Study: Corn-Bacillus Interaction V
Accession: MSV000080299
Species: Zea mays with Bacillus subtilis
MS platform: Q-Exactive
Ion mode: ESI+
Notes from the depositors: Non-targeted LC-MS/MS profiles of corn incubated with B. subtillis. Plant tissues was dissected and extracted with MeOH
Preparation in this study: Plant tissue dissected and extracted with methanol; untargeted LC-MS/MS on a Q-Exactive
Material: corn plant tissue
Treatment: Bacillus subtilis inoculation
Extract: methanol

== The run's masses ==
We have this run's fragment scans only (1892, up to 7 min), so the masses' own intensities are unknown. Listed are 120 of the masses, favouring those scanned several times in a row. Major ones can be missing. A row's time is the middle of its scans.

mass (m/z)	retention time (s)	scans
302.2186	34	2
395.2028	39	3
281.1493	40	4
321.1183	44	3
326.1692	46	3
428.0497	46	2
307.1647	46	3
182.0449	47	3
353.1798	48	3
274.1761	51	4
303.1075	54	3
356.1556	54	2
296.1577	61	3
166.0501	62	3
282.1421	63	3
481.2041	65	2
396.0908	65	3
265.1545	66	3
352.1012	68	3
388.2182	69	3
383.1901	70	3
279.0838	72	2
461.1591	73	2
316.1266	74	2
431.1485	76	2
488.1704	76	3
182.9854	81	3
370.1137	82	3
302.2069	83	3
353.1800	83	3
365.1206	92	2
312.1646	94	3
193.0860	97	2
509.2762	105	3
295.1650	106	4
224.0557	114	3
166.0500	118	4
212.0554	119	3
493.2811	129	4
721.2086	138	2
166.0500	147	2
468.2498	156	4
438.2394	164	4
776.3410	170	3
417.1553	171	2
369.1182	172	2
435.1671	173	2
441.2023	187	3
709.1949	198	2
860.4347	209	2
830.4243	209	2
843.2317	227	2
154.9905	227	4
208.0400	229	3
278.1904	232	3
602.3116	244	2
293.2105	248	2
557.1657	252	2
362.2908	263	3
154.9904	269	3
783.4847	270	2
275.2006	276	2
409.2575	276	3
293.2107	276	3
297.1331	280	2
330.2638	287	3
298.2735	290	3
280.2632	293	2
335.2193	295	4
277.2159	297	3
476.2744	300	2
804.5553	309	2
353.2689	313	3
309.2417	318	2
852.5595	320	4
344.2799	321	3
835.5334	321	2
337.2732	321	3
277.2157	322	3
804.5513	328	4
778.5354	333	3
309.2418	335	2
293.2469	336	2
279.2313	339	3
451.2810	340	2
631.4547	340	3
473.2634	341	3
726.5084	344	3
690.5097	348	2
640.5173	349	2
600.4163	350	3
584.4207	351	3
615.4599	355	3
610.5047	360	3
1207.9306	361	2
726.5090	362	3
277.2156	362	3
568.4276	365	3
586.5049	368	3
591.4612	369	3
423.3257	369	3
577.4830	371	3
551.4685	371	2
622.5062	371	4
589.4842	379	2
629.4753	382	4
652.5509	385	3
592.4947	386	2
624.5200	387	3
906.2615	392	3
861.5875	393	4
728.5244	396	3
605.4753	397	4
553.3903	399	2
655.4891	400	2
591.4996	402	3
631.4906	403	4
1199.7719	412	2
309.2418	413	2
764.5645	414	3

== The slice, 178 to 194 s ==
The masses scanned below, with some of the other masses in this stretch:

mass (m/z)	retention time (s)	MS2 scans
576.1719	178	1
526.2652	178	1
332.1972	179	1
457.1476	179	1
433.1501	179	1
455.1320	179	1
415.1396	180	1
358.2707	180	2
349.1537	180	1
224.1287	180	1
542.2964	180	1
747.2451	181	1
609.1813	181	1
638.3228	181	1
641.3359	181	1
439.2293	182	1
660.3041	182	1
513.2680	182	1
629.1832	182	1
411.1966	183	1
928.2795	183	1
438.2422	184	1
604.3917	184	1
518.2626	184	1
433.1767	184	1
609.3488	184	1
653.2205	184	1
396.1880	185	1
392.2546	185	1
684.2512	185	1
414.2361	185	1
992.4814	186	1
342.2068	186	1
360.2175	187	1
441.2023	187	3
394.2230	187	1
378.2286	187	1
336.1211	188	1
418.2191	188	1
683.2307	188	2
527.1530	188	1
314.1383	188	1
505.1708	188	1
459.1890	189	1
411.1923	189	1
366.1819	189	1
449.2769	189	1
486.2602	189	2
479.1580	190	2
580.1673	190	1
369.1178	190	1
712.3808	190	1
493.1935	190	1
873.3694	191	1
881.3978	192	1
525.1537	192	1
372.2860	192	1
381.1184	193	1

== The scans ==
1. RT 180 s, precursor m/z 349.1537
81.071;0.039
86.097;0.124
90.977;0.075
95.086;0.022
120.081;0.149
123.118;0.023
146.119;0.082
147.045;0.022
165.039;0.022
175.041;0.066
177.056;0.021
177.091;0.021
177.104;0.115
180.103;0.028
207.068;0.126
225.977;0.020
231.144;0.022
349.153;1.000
[M+Na]+ of C19H22N2O3; a weak lead is COC(=O)C(Cc1ccccc1)NC(=O)C(N)Cc1ccccc1 or something close to it. Another ion of the same compound would help confirm this. Estimated probability 0.57.
Peak assignments:
  349.153: C19H22N2NaO3+ precursor
  207.068: C14H9NO+•
  180.103: C10H14NO2+
  177.091: C11H13O2+
  177.056: C13H7N+•
  123.118: C9H15+
  120.081: C8H10N+
  95.086: C7H11+
  86.097: C5H12N+
  81.071: C6H9+

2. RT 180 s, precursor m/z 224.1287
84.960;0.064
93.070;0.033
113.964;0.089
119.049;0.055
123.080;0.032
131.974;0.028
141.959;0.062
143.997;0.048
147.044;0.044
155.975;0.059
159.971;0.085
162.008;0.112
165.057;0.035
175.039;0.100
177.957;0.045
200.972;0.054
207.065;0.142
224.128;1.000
Best ion formula, uncertain: C12H18NO3+. This spectrum alone may not be enough to confirm it.

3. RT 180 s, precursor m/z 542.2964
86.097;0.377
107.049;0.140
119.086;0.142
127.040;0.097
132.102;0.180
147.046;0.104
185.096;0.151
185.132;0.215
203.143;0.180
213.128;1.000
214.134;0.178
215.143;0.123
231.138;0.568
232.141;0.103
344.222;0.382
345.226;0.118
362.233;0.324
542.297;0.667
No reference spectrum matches. No confident formula. Mass differences fit C6H12O6 to 362.233. Fragments with one fitting formula: 127.040 C6H7O3+, 119.086 C9H11+, 86.097 C5H12N+.

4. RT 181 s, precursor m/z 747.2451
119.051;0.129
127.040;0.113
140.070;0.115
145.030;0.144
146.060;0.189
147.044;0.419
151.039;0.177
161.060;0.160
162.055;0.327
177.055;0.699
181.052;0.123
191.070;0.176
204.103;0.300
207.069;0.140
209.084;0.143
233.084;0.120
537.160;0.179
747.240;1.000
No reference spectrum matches. No confident formula.

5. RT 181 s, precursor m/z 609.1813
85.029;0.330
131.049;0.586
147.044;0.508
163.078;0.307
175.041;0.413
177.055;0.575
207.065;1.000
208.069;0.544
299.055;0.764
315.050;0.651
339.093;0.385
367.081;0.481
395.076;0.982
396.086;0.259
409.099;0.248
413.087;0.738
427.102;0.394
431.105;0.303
C28H33O15+; most likely C28H32O15 as [M+H]+. No structure assigned. Estimated probability 0.76.
Peak assignments:
  431.105: C14H23O15+
  427.102: C22H19O9+
  413.087: C21H17O9+
  409.099: C15H21O13+
  396.086: C21H16O8+•
  367.081: C20H15O7+
  339.093: C12H19O11+
  315.050: C16H11O7+
  299.055: C16H11O6+
  207.065: C11H11O4+
  177.055: C10H9O3+
  147.044: C9H7O2+
  131.049: C9H7O+
  85.029: C4H5O2+

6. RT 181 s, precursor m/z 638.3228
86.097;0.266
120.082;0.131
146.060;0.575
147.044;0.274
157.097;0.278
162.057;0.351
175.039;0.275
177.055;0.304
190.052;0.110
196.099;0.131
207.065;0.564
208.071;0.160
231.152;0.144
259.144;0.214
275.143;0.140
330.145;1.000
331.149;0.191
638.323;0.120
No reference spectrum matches. No confident formula. Fragments with one fitting formula: 86.097 C5H12N+.

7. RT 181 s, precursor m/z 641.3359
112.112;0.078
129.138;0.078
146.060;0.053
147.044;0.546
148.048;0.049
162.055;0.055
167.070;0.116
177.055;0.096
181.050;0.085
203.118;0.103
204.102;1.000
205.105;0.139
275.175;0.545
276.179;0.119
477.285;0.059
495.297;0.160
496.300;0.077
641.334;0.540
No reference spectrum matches. Ranked ion formulas (unconfirmed): C30H49N4O11+, score 0.11; C34H49N4O6S+, score 0.09. Fragments with one fitting formula: 129.138 C7H17N2+, 112.112 C7H14N+.

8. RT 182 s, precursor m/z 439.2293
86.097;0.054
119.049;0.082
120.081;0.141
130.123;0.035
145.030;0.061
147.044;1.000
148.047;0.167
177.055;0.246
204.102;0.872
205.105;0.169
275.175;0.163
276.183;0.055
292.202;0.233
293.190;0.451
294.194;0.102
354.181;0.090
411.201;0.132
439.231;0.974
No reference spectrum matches. No confident formula. Fragments with one fitting formula: 120.081 C8H10N+, 86.097 C5H12N+.

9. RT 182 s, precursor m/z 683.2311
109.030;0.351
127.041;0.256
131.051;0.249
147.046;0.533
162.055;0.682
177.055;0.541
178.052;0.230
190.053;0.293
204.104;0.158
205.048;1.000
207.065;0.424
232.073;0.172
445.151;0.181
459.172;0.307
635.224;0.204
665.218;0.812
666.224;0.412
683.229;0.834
Best ion formula, uncertain: C33H40NaO14+. A better scan would help confirm this. Estimated probability 0.69.
Peak assignments:
  683.229: C33H40NaO14+ precursor
  665.218: C33H38NaO13+
  459.172: C17H31O14+
  232.073: C13H12O4+•
  207.065: C11H11O4+
  205.048: C9H10NaO4+
  177.055: C10H9O3+

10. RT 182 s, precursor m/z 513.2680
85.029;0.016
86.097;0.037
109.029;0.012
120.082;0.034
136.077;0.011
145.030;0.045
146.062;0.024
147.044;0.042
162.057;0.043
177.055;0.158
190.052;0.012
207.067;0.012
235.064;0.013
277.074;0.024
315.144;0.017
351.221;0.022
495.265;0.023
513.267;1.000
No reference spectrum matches. No confident formula. Fragments with one fitting formula: 85.029 C4H5O2+.

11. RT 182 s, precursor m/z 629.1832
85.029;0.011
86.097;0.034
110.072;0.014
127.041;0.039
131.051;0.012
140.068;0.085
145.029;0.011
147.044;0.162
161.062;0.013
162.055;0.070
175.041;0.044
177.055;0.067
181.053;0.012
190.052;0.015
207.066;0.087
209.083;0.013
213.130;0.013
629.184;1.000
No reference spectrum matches. No confident formula. Fragments with one fitting formula: 86.097 C5H12N+, 85.029 C4H5O2+.

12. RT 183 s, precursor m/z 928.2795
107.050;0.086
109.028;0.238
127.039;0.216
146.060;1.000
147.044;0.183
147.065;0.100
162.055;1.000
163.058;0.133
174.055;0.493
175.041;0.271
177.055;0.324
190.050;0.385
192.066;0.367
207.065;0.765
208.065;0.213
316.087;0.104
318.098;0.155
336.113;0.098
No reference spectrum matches. No confident formula. Fragments with one fitting formula: 107.050 C7H7O+.

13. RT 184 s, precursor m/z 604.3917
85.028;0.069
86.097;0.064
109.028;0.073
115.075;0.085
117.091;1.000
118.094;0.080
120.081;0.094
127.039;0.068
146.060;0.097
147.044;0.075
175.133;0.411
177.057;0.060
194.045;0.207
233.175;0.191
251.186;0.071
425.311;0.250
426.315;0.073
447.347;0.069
Best ion formula, uncertain: C27H58NO13+. Estimated probability 0.81.
Peak assignments:
  425.311: C21H45O8+
  251.186: C12H27O5+
  233.175: C12H25O4+
  194.045: C9H8NO4+
  175.133: C9H19O3+
  147.044: C9H7O2+
  127.039: C6H7O3+
  117.091: C6H13O2+
  115.075: C6H11O2+
  109.028: C6H5O2+
  85.028: C4H5O2+

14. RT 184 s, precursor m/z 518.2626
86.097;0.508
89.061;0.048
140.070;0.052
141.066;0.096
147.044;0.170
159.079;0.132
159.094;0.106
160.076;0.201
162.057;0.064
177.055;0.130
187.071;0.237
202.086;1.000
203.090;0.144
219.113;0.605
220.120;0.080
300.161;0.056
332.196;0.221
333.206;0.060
Best ion formula, uncertain: C25H36N5O7+. Estimated probability 0.81.
Peak assignments:
  332.196: C18H26N3O3+
  300.161: C18H22NO3+
  220.120: C10H14N5O+
  219.113: C12H15N2O2+
  202.086: C12H12NO2+
  187.071: C7H11N2O4+
  177.055: C10H9O3+
  160.076: C10H10NO+
  159.079: C9H9N3+•
  147.044: C9H7O2+
  141.066: C6H9N2O2+
  140.070: C7H10NO2+
  86.097: C5H12N+

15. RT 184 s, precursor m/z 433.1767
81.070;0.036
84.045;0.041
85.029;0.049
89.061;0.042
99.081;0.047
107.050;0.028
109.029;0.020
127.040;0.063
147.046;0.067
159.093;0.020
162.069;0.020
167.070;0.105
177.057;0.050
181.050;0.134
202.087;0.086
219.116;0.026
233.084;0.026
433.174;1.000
Best ion formula, uncertain: C25H25N2O5+. Estimated probability 0.51.
Peak assignments:
  433.174: C25H25N2O5+ precursor
  233.084: C16H11NO+•
  219.116: C17H15+
  202.087: C12H12NO2+
  181.050: C9H9O4+
  177.057: C13H7N+•
  167.070: C9H11O3+
  109.029: C6H5O2+
  99.081: C6H11O+
  85.029: C4H5O2+
  84.045: C4H6NO+
  81.070: C6H9+

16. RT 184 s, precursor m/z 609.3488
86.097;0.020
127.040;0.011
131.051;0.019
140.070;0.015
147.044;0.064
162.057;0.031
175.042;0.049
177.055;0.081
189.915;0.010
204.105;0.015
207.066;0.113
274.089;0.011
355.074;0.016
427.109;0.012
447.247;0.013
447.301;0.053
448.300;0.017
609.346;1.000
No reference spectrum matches. No confident formula. Fragments with one fitting formula: 127.040 C6H7O3+, 86.097 C5H12N+.

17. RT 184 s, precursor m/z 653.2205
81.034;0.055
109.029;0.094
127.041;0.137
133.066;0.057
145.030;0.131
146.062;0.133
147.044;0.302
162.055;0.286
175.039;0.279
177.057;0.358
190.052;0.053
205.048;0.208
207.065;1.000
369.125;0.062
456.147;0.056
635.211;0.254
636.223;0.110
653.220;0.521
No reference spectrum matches. Ranked ion formulas (unconfirmed): C39H33N4O4S+, score 0.14. Mass differences fit H2O to 635.211. Fragments with one fitting formula: 109.029 C6H5O2+, 81.034 C5H5O+.

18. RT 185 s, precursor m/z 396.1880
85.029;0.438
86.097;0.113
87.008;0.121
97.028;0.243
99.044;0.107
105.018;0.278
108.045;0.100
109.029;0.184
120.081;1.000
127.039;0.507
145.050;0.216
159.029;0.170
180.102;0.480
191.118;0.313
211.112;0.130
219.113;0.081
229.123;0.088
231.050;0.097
Best ion formula, uncertain: C16H30NO10+. Estimated probability 0.52.
Peak assignments:
  229.123: C15H17O2+
  211.112: C15H15O+
  180.102: C10H14NO2+
  159.029: C6H7O5+
  145.050: C6H9O4+
  127.039: C6H7O3+
  109.029: C6H5O2+
  105.018: C3H5O4+
  99.044: C5H7O2+
  97.028: C5H5O2+
  87.008: C3H3O3+
  85.029: C4H5O2+

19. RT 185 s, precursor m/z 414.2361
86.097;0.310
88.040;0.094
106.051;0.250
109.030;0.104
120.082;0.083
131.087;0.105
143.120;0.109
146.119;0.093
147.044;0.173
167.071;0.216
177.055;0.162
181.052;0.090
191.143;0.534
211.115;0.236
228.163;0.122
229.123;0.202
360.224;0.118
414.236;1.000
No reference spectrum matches. No confident formula. Fragments with one fitting formula: 88.040 C3H6NO2+, 86.097 C5H12N+.

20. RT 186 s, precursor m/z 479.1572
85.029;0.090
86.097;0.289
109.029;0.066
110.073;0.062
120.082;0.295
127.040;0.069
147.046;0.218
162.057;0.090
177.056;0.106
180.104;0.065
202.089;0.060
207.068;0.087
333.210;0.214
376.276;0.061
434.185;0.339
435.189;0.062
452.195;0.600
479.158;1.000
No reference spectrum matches. No confident formula. Fragments with one fitting formula: 109.029 C6H5O2+, 86.097 C5H12N+, 85.029 C4H5O2+.

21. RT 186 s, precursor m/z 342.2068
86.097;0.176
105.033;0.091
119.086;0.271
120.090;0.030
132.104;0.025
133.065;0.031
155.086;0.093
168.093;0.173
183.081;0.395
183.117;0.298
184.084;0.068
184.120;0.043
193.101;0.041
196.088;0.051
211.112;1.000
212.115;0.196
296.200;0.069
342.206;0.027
Best ion formula, uncertain: C21H28NO3+. Estimated probability 0.67.
Peak assignments:
  342.206: C21H28NO3+ precursor
  296.200: C20H26NO+
  211.112: C15H15O+
  193.101: C15H13+
  183.117: C14H15+
  183.081: C13H11O+
  168.093: C13H12+•
  155.086: C12H11+
  119.086: C9H11+
  105.033: C7H5O+
  86.097: C5H12N+

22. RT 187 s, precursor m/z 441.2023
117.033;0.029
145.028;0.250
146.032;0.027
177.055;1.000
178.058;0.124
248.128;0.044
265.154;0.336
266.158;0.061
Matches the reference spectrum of Diferuloyl putrescine. Formula C24H28N2O6, ion [M+H]+, structure COc1cc(C=CC(=O)NCCCCNC(=O)C=Cc2ccc(O)c(OC)c2)ccc1O. Compound class: Phenols.
Peak assignments:
  265.154: C14H21N2O3+
  248.128: C14H18NO3+
  177.055: C10H9O3+ feruloyl acylium
  145.028: C9H5O2+
  117.033: C8H5O+

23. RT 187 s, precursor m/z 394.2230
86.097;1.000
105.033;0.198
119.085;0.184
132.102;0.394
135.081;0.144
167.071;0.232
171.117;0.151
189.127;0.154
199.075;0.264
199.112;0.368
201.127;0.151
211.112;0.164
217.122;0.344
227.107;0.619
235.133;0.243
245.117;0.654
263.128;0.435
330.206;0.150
C21H32NO6+; most likely C21H31NO6 as [M+H]+. No structure assigned. Estimated probability 0.85.
Peak assignments:
  330.206: C20H28NO3+
  263.128: C15H19O4+
  245.117: C15H17O3+
  235.133: C14H19O3+
  217.122: C14H17O2+
  211.112: C15H15O+
  201.127: C14H17O+
  199.112: C14H15O+
  199.075: C13H11O2+
  189.127: C13H17O+
  171.117: C13H15+
  167.071: C9H11O3+
  135.081: C9H11O+
  132.102: C6H14NO2+
  119.085: C9H11+
  105.033: C7H5O+
  86.097: C5H12N+

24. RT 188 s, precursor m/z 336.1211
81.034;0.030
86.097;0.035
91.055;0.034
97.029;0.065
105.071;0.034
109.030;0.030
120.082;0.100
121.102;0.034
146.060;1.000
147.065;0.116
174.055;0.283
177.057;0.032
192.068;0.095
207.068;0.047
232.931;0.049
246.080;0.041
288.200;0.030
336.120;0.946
[M+Na]+ of C18H19NO4, probably feruloyltyramine, COc1cc(C=CC(=O)NCCc2ccc(O)cc2)ccc1O. Another ion of the same compound would help confirm this. Estimated probability 0.71.
Peak assignments:
  336.120: C18H19NNaO4+ precursor
  174.055: C10H8NO2+
  146.060: C9H8NO+
  120.082: C8H10N+
  97.029: C5H5O2+

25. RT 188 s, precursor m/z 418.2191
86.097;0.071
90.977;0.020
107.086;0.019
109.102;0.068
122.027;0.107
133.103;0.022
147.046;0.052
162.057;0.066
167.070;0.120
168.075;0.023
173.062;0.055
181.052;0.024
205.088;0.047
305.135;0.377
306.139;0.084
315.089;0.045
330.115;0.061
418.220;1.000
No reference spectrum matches. No confident formula. Fragments with one fitting formula: 107.086 C8H11+, 86.097 C5H12N+.

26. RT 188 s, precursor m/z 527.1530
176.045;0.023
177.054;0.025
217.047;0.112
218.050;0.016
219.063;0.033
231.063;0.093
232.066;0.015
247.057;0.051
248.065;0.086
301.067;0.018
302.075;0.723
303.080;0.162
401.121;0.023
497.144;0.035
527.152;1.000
C25H28NaO11+; most likely C25H28O11 as [M+Na]+. No structure assigned. Estimated probability 0.71.
Peak assignments:
  527.152: C25H28NaO11+ precursor
  497.144: C24H26NaO10+
  302.075: C14H15NaO6+•
  248.065: C11H13NaO5+•
  247.057: C11H12NaO5+
  231.063: C11H12NaO4+
  219.063: C10H12NaO4+
  217.047: C10H10NaO4+

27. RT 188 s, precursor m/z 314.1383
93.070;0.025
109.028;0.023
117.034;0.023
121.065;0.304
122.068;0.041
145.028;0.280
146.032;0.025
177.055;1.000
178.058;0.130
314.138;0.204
Appears at about the same time as scan 24, and together they fit one molecule, C18H19NO4, as [M+Na]+ there and [M+H]+ here. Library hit: feruloyltyramine; C18H19NO4; [M+H]+; COc1cc(C=CC(O)=NCCc2ccc(O)cc2)ccc1O. Compound class: Benzenoids / Phenols.
Peak assignments:
  314.138: C18H20NO4+ precursor
  177.055: C10H9O3+
  145.028: C9H5O2+
  121.065: C8H9O+
  117.034: C8H5O+
  93.070: C7H9+

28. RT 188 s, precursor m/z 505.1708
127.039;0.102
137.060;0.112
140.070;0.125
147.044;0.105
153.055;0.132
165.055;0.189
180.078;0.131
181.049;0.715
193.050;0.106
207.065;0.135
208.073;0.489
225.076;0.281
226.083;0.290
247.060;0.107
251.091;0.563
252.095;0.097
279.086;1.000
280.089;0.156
Elutes with scan 26, and the two masses fit one molecule, C25H28O11, as [M+Na]+ there and [M+H]+ here. So this ion is probably C25H29O11+.
Peak assignments:
  279.086: C14H15O6+
  251.091: C13H15O5+
  247.060: C13H11O5+
  226.083: C11H14O5+•
  225.076: C11H13O5+
  208.073: C11H12O4+•
  207.065: C11H11O4+
  193.050: C10H9O4+
  181.049: C9H9O4+
  180.078: C10H12O3+•
  165.055: C9H9O3+
  153.055: C8H9O3+
  147.044: C9H7O2+
  137.060: C8H9O2+
  127.039: C6H7O3+

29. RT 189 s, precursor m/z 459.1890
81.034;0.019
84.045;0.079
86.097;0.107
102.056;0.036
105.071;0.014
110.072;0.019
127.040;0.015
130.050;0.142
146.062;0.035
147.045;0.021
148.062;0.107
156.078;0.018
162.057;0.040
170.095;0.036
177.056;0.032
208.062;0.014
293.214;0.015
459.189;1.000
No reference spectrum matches. No confident formula. Fragments with one fitting formula: 130.050 C5H8NO3+, 127.040 C6H7O3+, 105.071 C8H9+, 86.097 C5H12N+, 84.045 C4H6NO+, 81.034 C5H5O+.

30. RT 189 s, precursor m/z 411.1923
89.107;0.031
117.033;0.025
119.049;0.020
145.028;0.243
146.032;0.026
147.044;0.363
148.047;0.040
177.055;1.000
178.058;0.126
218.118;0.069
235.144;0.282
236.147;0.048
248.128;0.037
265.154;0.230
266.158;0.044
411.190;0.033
[M+H]+ of C23H26N2O5, probably COc1cc(C=CC(=O)NCCCCNC(=O)C=Cc2ccc(O)cc2)ccc1O. Estimated probability 0.71. Likely class: Cinnamic acids and derivatives.
Structure candidates for C23H26N2O5 [M+H]+, most likely first:
  71% COc1cc(C=CC(=O)NCCCCNC(=O)C=Cc2ccc(O)cc2)ccc1O
  4% Coumaroyl feruloylputrescine, COc1cc(C=CC(=O)N(CCCCN)C(=O)C=Cc2ccc(O)cc2)ccc1O
  25% not listed
Peak assignments:
  411.190: C23H27N2O5+ precursor
  265.154: C14H21N2O3+
  235.144: C13H19N2O2+
  218.118: C13H16NO2+
  177.055: C10H9O3+ feruloyl acylium
  147.044: C9H7O2+ coumaroyl acylium
  145.028: C9H5O2+

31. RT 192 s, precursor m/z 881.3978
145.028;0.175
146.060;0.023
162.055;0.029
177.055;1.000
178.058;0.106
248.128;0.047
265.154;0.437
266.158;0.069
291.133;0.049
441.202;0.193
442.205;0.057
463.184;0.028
Elutes with scan 22, and together they fit one molecule, C24H28N2O6, as [M+H]+ there and [2M+H]+ here. The ion is then C48H57N4O12+.
Peak assignments:
  441.202: C24H29N2O6+
  291.133: C15H19N2O4+
  265.154: C14H21N2O3+
  248.128: C14H18NO3+
  177.055: C10H9O3+
  145.028: C9H5O2+

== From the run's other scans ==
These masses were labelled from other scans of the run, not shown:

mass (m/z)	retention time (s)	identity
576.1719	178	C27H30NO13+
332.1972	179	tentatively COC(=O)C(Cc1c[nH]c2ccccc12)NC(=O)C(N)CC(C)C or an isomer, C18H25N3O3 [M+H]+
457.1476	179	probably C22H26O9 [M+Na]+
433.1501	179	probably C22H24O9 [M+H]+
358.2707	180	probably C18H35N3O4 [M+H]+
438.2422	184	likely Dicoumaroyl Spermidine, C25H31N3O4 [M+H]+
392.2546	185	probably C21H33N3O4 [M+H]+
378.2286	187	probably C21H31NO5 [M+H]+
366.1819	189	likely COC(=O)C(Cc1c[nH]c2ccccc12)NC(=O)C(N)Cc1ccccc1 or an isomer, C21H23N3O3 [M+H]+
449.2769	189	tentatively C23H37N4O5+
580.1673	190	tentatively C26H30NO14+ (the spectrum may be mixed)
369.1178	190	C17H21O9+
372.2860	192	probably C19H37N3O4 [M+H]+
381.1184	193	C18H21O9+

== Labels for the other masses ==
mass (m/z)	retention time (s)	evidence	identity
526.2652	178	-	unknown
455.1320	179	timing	probably [M+Na]+ of the molecule that gives 433.1501 (C22H24O9)
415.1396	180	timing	probably [M+H-H2O]+ of the molecule that gives 433.1501 (C22H24O9)
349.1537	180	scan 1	tentatively COC(=O)C(Cc1ccccc1)NC(=O)C(N)Cc1ccccc1 or an isomer, C19H22N2O3 [M+Na]+
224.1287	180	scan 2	tentatively C12H18NO3+
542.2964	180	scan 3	unknown
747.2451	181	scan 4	unknown
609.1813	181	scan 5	probably C28H32O15 [M+H]+
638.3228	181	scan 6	unknown
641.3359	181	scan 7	unknown
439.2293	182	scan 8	unknown
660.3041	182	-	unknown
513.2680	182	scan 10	unknown
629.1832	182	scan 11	unknown
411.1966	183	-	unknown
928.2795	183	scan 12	unknown
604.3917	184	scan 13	tentatively C27H58NO13+
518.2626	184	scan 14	tentatively C25H36N5O7+
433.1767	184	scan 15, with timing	tentatively C25H25N2O5+, though it may just be [M+Na]+ of the molecule that gives 411.1923 (C23H26N2O5)
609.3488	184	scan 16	unknown
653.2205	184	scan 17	unknown
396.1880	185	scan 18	tentatively C16H30NO10+
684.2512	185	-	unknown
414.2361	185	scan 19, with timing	probably [M+Na]+ of the molecule that gives 392.2546 (C21H33N3O4)
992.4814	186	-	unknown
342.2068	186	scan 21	tentatively C21H28NO3+
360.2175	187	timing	probably [M+H-H2O]+ of the molecule that gives 378.2286 (C21H31NO5)
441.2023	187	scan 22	putatively Diferuloyl putrescine, C24H28N2O6 [M+H]+
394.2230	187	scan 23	probably C21H31NO6 [M+H]+
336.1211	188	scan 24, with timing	probably [M+Na]+ of the molecule that gives 314.1383 (putatively feruloyltyramine)
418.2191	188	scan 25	unknown
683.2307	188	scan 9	tentatively C33H40NaO14+
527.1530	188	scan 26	probably C25H28O11 [M+Na]+
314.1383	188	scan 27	putatively feruloyltyramine, C18H19NO4 [M+H]+
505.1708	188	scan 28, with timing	probably [M+H]+ of the molecule that gives 527.1530 (C25H28O11)
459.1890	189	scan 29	unknown
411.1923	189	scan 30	likely COc1cc(C=CC(=O)NCCCCNC(=O)C=Cc2ccc(O)cc2)ccc1O, C23H26N2O5 [M+H]+
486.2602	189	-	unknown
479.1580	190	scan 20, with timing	probably [M+K]+ of the molecule that gives 441.2023 (putatively Diferuloyl putrescine)
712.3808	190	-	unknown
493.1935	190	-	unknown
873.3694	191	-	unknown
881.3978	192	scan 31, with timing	probably [2M+H]+ of the molecule that gives 441.2023 (putatively Diferuloyl putrescine)
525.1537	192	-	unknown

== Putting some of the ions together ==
- At 179 s, 3 masses probably come from one molecule, C22H24O9: 433.1501 [M+H]+, 455.1320 [M+Na]+ and 415.1396 [M+H-H2O]+.
- At 185 s, 2 masses probably come from one molecule, C21H33N3O4: 392.2546 [M+H]+ and 414.2361 [M+Na]+.
- At 187 s, 3 masses probably come from one molecule, putatively Diferuloyl putrescine (C24H28N2O6): 441.2023 [M+H]+, 479.1580 [M+K]+ and 881.3978 [2M+H]+.
- At 187 s, 2 masses probably come from one molecule, C21H31NO5: 378.2286 [M+H]+ and 360.2175 [M+H-H2O]+.
- At 188 s, 2 masses probably come from one molecule, C25H28O11: 527.1530 [M+Na]+ and 505.1708 [M+H]+.
- At 188 s, 2 masses probably come from one molecule, putatively feruloyltyramine (C18H19NO4): 314.1383 [M+H]+ and 336.1211 [M+Na]+.